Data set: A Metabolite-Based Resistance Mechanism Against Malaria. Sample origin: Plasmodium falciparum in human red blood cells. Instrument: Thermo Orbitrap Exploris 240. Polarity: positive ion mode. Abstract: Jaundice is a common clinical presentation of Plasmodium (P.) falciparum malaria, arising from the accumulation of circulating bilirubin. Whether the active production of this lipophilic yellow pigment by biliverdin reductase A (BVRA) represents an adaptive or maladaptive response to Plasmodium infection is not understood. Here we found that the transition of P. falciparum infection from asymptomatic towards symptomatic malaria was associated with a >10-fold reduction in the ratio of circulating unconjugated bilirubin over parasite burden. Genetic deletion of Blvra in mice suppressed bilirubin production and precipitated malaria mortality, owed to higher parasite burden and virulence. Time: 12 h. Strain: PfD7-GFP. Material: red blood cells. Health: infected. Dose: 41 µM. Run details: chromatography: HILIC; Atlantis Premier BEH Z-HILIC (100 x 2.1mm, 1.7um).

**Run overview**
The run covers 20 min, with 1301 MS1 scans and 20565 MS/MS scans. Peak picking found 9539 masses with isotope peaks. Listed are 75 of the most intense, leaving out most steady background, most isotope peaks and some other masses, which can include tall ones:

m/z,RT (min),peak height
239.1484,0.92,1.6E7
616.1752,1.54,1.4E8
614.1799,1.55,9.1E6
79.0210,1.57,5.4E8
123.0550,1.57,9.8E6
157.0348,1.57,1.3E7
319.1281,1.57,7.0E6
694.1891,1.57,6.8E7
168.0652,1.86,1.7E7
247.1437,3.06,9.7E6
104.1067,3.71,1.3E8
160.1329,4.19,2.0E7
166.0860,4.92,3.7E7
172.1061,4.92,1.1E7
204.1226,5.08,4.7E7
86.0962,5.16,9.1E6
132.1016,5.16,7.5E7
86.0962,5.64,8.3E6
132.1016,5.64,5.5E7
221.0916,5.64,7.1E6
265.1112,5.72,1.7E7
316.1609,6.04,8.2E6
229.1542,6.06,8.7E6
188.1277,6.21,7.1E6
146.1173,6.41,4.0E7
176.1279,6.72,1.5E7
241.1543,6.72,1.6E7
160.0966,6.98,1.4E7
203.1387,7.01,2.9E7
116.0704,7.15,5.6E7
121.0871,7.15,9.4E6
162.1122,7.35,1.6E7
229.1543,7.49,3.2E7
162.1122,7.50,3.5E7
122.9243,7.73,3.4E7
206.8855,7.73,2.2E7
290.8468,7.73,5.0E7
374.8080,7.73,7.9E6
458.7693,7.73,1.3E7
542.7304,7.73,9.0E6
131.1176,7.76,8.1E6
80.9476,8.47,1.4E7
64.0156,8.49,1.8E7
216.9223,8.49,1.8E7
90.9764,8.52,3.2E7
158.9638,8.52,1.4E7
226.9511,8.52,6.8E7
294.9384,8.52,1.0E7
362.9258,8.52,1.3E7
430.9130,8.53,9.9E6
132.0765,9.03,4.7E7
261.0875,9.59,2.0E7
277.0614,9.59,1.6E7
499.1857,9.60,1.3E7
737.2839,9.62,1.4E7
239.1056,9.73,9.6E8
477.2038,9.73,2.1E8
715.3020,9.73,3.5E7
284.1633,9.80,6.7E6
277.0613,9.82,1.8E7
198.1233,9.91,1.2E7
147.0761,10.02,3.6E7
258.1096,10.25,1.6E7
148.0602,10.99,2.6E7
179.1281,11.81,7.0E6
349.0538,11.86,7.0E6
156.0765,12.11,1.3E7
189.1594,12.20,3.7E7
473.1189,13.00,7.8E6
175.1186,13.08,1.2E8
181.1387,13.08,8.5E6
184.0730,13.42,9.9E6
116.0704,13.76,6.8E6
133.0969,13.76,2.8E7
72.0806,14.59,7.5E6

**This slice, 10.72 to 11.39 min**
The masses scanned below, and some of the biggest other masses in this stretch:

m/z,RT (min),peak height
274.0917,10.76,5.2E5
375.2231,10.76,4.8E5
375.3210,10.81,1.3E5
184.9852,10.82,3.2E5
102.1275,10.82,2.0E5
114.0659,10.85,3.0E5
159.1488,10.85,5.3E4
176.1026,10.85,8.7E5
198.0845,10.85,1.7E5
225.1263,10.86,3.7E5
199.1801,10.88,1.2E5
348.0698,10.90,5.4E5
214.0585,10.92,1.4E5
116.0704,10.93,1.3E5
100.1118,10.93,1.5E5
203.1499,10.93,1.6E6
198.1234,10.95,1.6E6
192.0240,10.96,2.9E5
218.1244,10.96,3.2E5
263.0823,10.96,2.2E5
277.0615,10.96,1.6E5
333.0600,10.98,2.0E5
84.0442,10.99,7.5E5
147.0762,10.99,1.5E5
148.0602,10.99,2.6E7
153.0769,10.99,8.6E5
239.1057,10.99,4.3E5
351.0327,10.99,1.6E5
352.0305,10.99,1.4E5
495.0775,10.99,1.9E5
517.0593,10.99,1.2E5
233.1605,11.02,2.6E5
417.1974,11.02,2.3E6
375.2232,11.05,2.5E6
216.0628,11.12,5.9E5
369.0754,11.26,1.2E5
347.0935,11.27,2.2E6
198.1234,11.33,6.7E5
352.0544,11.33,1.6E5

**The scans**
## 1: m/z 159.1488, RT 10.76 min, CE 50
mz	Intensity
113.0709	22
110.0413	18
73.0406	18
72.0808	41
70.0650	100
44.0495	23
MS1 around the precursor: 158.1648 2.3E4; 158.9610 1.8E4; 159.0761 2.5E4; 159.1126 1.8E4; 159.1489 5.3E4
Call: C8H19N2O+; most likely C8H18N2O as [M+H]+. No structure assigned. Estimated probability 0.78. The spectrum may be mixed.
Peak formulas, by exact mass: 44.0495 C2H6N+; 70.0650 C4H8N+; 72.0808 C4H10N+; 73.0406 C2H5N2O+

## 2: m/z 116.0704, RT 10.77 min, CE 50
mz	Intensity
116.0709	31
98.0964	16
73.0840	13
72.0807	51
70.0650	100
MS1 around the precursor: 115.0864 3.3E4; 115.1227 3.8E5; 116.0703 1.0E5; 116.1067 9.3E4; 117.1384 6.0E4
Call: Likely Proline, O=C(O)C1CCCN1 or a close isomer (C5H9NO2, [M+H]+). Estimated probability 0.82. Likely class: Carboxylic acids and derivatives. The spectrum may be mixed.
Peak formulas, by exact mass: 70.0650 C4H8N+; 72.0807 C4H10N+; 116.0709 precursor
Ranked candidates for C5H9NO2 [M+H]+: 0.47 Proline, O=C(O)C1CCCN1; 0.53 none of these

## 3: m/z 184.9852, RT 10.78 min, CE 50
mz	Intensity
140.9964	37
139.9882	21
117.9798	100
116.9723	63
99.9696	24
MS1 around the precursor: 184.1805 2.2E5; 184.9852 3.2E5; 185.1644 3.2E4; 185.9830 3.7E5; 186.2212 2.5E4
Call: Likely inorganic or metal-containing ion. Estimated probability 0.80.

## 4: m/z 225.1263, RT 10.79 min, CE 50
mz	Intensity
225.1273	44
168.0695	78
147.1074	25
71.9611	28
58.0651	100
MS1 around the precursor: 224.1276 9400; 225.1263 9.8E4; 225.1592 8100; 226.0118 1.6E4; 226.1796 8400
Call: The ion is C8H21N2O3S+. This scan alone may not settle the call. Estimated probability 0.97.
Peak formulas, by exact mass: 58.0651 C3H8N+; 168.0695 C5H14NO3S+; 225.1273 precursor

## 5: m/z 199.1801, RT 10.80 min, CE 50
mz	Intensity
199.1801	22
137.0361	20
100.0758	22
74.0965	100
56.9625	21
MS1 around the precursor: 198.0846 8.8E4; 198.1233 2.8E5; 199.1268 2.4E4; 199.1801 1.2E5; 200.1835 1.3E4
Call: C11H23N2O+; most likely C11H22N2O as [M+H]+. No structure assigned. Estimated probability 0.74. Likely class: Organic carbonic acids and derivatives.
Peak formulas, by exact mass: 74.0965 C4H12N+; 100.0758 C5H10NO+; 199.1801 precursor
Ranked candidates for C11H22N2O [M+H]+: 0.37 3-cyclohexyl-1,1-diethylurea, CCN(CC)C(=O)NC1CCCCC1; 0.63 none of these

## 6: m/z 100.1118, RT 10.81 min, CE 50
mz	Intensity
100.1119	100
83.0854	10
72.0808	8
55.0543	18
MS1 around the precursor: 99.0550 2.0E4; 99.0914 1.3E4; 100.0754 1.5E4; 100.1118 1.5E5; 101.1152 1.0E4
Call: C6H14N+; most likely C6H13N as [M+H]+. No structure assigned. Estimated probability 0.88. Likely class: Organonitrogen compounds.
Peak formulas, by exact mass: 55.0543 C4H7+; 72.0808 C4H10N+; 83.0854 C6H11+; 100.1119 precursor
Ranked candidates for C6H13N [M+H]+: 0.12 Cyclohexylamine, NC1CCCCC1; 0.04 2,2,3,3-tetramethylaziridine, CC1(C)NC1(C)C; 0.84 none of these

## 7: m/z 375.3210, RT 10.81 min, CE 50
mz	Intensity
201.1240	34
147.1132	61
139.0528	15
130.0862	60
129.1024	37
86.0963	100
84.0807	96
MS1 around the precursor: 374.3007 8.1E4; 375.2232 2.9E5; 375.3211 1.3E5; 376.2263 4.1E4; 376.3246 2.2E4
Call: Best ion formula, uncertain: C20H43N2O4+. This scan alone may not settle the call. Estimated probability 0.88. The spectrum may be mixed.
Peak formulas, by exact mass: 84.0807 C5H10N+; 86.0963 C5H12N+; 129.1024 C6H13N2O+; 130.0862 C6H12NO2+; 147.1132 C6H15N2O2+; 201.1240 C9H17N2O3+

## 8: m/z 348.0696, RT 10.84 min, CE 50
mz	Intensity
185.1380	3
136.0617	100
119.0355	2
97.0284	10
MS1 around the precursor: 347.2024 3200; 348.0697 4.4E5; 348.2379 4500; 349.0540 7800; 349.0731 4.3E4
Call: Likely adenosine 5'-monophosphate, Nc1ncnc2c1ncn2C1OC(COP(=O)(O)O)C(O)C1O (C10H14N5O7P, [M+H]+). Estimated probability 0.77. Likely class: Purine nucleotides.
Peak formulas, by exact mass: 97.0284 C5H5O2+; 136.0617 C5H6N5+ protonated adenine
Ranked candidates for C10H14N5O7P [M+H]+: 0.77 adenosine 5'-monophosphate, Nc1ncnc2c1ncn2C1OC(COP(=O)(O)O)C(O)C1O; 0.04 2'-Adenylic acid, Nc1ncnc2c1ncn2C1OC(CO)C(O)C1OP(=O)(O)O; 0.03 3'-AMP, Nc1ncnc2c1ncn2C1OC(CO)C(OP(=O)(O)O)C1O; 0.16 none of these

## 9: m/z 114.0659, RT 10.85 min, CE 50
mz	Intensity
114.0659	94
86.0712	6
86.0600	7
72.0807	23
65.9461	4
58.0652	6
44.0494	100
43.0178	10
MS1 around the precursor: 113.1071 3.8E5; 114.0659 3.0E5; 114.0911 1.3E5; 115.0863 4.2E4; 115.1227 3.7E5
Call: Likely Creatinine, CN1CC(=O)NC1=N (C4H7N3O, [M+H]+). Estimated probability 0.87. Likely class: Carboxylic acids and derivatives.
Peak formulas, by exact mass: 43.0178 C2H3O+; 44.0494 C2H6N+; 58.0652 C3H8N+; 86.0712 C3H8N3+; 114.0659 precursor
Ranked candidates for C4H7N3O [M+H]+: 0.87 Creatinine, CN1CC(=O)NC1=N; 0.13 none of these

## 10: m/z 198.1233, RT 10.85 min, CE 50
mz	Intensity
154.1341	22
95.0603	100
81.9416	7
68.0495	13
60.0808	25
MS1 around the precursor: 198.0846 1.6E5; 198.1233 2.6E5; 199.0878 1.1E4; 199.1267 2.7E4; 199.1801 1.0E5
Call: Likely Hercynine, C[N+](C)(C)C(Cc1cnc[nH]1)C(=O)[O-] (C9H15N3O2, [M+H]+). Estimated probability 0.71. Likely class: Carboxylic acids and derivatives.
Peak formulas, by exact mass: 60.0808 C3H10N+ protonated trimethylamine; 68.0495 C4H6N+; 95.0603 C5H7N2+; 154.1341 C8H16N3+
Ranked candidates for C9H15N3O2 [M+H]+: 0.71 Hercynine, C[N+](C)(C)C(Cc1cnc[nH]1)C(=O)[O-]; 0.29 none of these

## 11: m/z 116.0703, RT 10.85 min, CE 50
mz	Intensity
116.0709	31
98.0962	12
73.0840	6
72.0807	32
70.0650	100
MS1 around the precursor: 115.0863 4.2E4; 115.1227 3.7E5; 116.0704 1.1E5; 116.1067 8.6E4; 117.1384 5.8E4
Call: Likely Proline, O=C(O)C1CCCN1 or a close isomer (C5H9NO2, [M+H]+). Estimated probability 0.83. Likely class: Carboxylic acids and derivatives.
Peak formulas, by exact mass: 70.0650 C4H8N+; 72.0807 C4H10N+; 116.0709 precursor
Ranked candidates for C5H9NO2 [M+H]+: 0.48 Proline, O=C(O)C1CCCN1; 0.52 none of these

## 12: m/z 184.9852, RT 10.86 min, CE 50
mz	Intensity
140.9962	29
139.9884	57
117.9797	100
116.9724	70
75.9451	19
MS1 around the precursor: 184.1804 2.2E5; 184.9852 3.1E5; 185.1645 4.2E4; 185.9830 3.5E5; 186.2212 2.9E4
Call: Likely inorganic or metal-containing ion. Estimated probability 0.65.

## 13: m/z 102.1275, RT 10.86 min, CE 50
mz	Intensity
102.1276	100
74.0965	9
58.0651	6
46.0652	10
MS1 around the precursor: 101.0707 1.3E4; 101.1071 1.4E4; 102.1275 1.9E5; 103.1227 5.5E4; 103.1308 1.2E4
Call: Likely Triethylamine, CCN(CC)CC (C6H15N, [M+H]+). Estimated probability 0.71. Likely class: Organonitrogen compounds.
Peak formulas, by exact mass: 46.0652 C2H8N+; 58.0651 C3H8N+; 74.0965 C4H12N+; 102.1276 precursor
Ranked candidates for C6H15N [M+H]+: 0.71 Triethylamine, CCN(CC)CC; 0.29 none of these

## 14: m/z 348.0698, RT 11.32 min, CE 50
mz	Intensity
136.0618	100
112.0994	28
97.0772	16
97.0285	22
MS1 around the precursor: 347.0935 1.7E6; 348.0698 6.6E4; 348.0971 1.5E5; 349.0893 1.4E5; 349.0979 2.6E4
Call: [M+H]+ of C10H14N5O7P; a weak lead is adenosine 5'-monophosphate, Nc1ncnc2c1ncn2C1OC(COP(=O)(O)O)C(O)C1O or something close to it. Estimated probability 0.69. The spectrum may be mixed.
Peak formulas, by exact mass: 97.0285 C5H5O2+; 136.0618 C5H6N5+
Ranked candidates for C10H14N5O7P [M+H]+: 0.43 adenosine 5'-monophosphate, Nc1ncnc2c1ncn2C1OC(COP(=O)(O)O)C(O)C1O; 0.05 2'-Adenylic acid, Nc1ncnc2c1ncn2C1OC(CO)C(O)C1OP(=O)(O)O; 0.05 3'-AMP, Nc1ncnc2c1ncn2C1OC(CO)C(OP(=O)(O)O)C1O; 0.03 N=c1ncn(C2OC(COP(=O)(O)O)C(O)C2O)c2nc[nH]c12; 0.44 none of these

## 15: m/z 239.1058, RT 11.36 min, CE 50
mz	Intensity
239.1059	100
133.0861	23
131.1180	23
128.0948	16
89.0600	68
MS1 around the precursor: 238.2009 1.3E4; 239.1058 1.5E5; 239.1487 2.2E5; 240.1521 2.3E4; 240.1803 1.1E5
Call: [M+H]+ of C8H18N2O4S; a weak lead is 4-(2-Hydroxyethyl)-1-piperazineethanesulfonic acid, O=S(=O)(O)CCN1CCN(CCO)CC1 or something close to it. Estimated probability 0.53. The spectrum may be mixed.
Peak formulas, by exact mass: 89.0600 C4H9O2+; 131.1180 C6H15N2O+; 133.0861 C6H13O3+; 239.1059 precursor
Ranked candidates for C8H18N2O4S [M+H]+: 0.43 4-(2-Hydroxyethyl)-1-piperazineethanesulfonic acid, O=S(=O)(O)CCN1CCN(CCO)CC1; 0.57 none of these

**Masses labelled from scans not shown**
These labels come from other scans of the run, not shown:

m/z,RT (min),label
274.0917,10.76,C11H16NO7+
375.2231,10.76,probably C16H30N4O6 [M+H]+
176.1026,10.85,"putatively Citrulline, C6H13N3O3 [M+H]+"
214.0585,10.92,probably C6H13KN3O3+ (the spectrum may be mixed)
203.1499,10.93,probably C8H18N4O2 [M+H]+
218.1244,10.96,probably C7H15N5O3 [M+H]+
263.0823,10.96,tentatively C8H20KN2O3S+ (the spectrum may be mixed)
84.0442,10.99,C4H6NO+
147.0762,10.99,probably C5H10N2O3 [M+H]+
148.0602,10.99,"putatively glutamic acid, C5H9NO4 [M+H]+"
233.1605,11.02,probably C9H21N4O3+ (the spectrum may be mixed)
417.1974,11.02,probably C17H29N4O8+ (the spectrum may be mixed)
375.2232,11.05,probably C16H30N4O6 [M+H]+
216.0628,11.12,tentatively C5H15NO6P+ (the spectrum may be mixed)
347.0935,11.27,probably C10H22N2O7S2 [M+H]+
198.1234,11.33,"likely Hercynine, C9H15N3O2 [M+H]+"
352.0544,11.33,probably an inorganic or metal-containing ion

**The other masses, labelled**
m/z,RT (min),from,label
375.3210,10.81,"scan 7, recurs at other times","tentatively C20H43N2O4+ (the spectrum may be mixed) (perhaps background, or a peak's tail)"
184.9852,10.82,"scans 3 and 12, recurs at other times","probably an inorganic or metal-containing ion (perhaps background, or a peak's tail)"
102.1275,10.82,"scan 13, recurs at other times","likely Triethylamine, C6H15N [M+H]+, usually a lab contaminant (perhaps background, or a peak's tail)"
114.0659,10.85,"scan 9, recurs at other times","likely Creatinine, C4H7N3O [M+H]+ (perhaps background, or a peak's tail)"
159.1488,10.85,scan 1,probably C8H18N2O [M+H]+ (the spectrum may be mixed)
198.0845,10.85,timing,probably [M+Na]+ of the molecule that gives 176.1026 (putatively Citrulline)
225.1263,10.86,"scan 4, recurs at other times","probably C8H21N2O3S+ (perhaps background, or a peak's tail)"
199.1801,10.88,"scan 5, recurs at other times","probably C11H22N2O [M+H]+ (perhaps background, or a peak's tail)"
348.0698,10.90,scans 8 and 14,"likely adenosine 5'-monophosphate, C10H14N5O7P [M+H]+"
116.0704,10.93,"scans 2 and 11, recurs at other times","likely Proline or an isomer, C5H9NO2 [M+H]+ (the spectrum may be mixed) (perhaps background, or a peak's tail)"
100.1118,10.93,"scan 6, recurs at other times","probably C6H13N [M+H]+ (perhaps background, or a peak's tail)"
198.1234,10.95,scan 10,"likely Hercynine, C9H15N3O2 [M+H]+"
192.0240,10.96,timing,probably [M+2Na-H]+ of the molecule that gives 148.0602 (putatively glutamic acid)
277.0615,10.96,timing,"probably [M+K]+ of the molecule that gives 239.1057 (C8H18N2O4S), usually a lab contaminant"
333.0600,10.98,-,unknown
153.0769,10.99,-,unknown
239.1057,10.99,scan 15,"tentatively 4-(2-Hydroxyethyl)-1-piperazineethanesulfonic acid or an isomer, C8H18N2O4S [M+H]+ (the spectrum may be mixed), usually a lab contaminant"
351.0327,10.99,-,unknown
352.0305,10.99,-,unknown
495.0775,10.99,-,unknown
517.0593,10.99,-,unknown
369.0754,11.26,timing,probably [M+Na]+ of the molecule that gives 347.0935 (C10H22N2O7S2)

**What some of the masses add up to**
- At 10.85 min, 2 masses probably come from one molecule, putatively Citrulline (C6H13N3O3): 176.1026 [M+H]+ and 198.0845 [M+Na]+.
- At 10.99 min, 2 masses probably come from one molecule, putatively glutamic acid (C5H9NO4): 148.0602 [M+H]+ and 192.0240 [M+2Na-H]+.
- At 10.99 min, 2 masses probably come from one molecule, tentatively 4-(2-Hydroxyethyl)-1-piperazineethanesulfonic acid or an isomer (C8H18N2O4S), usually a lab contaminant: 239.1057 [M+H]+ and 277.0615 [M+K]+.
- At 11.27 min, 2 masses probably come from one molecule, C10H22N2O7S2: 347.0935 [M+H]+ and 369.0754 [M+Na]+.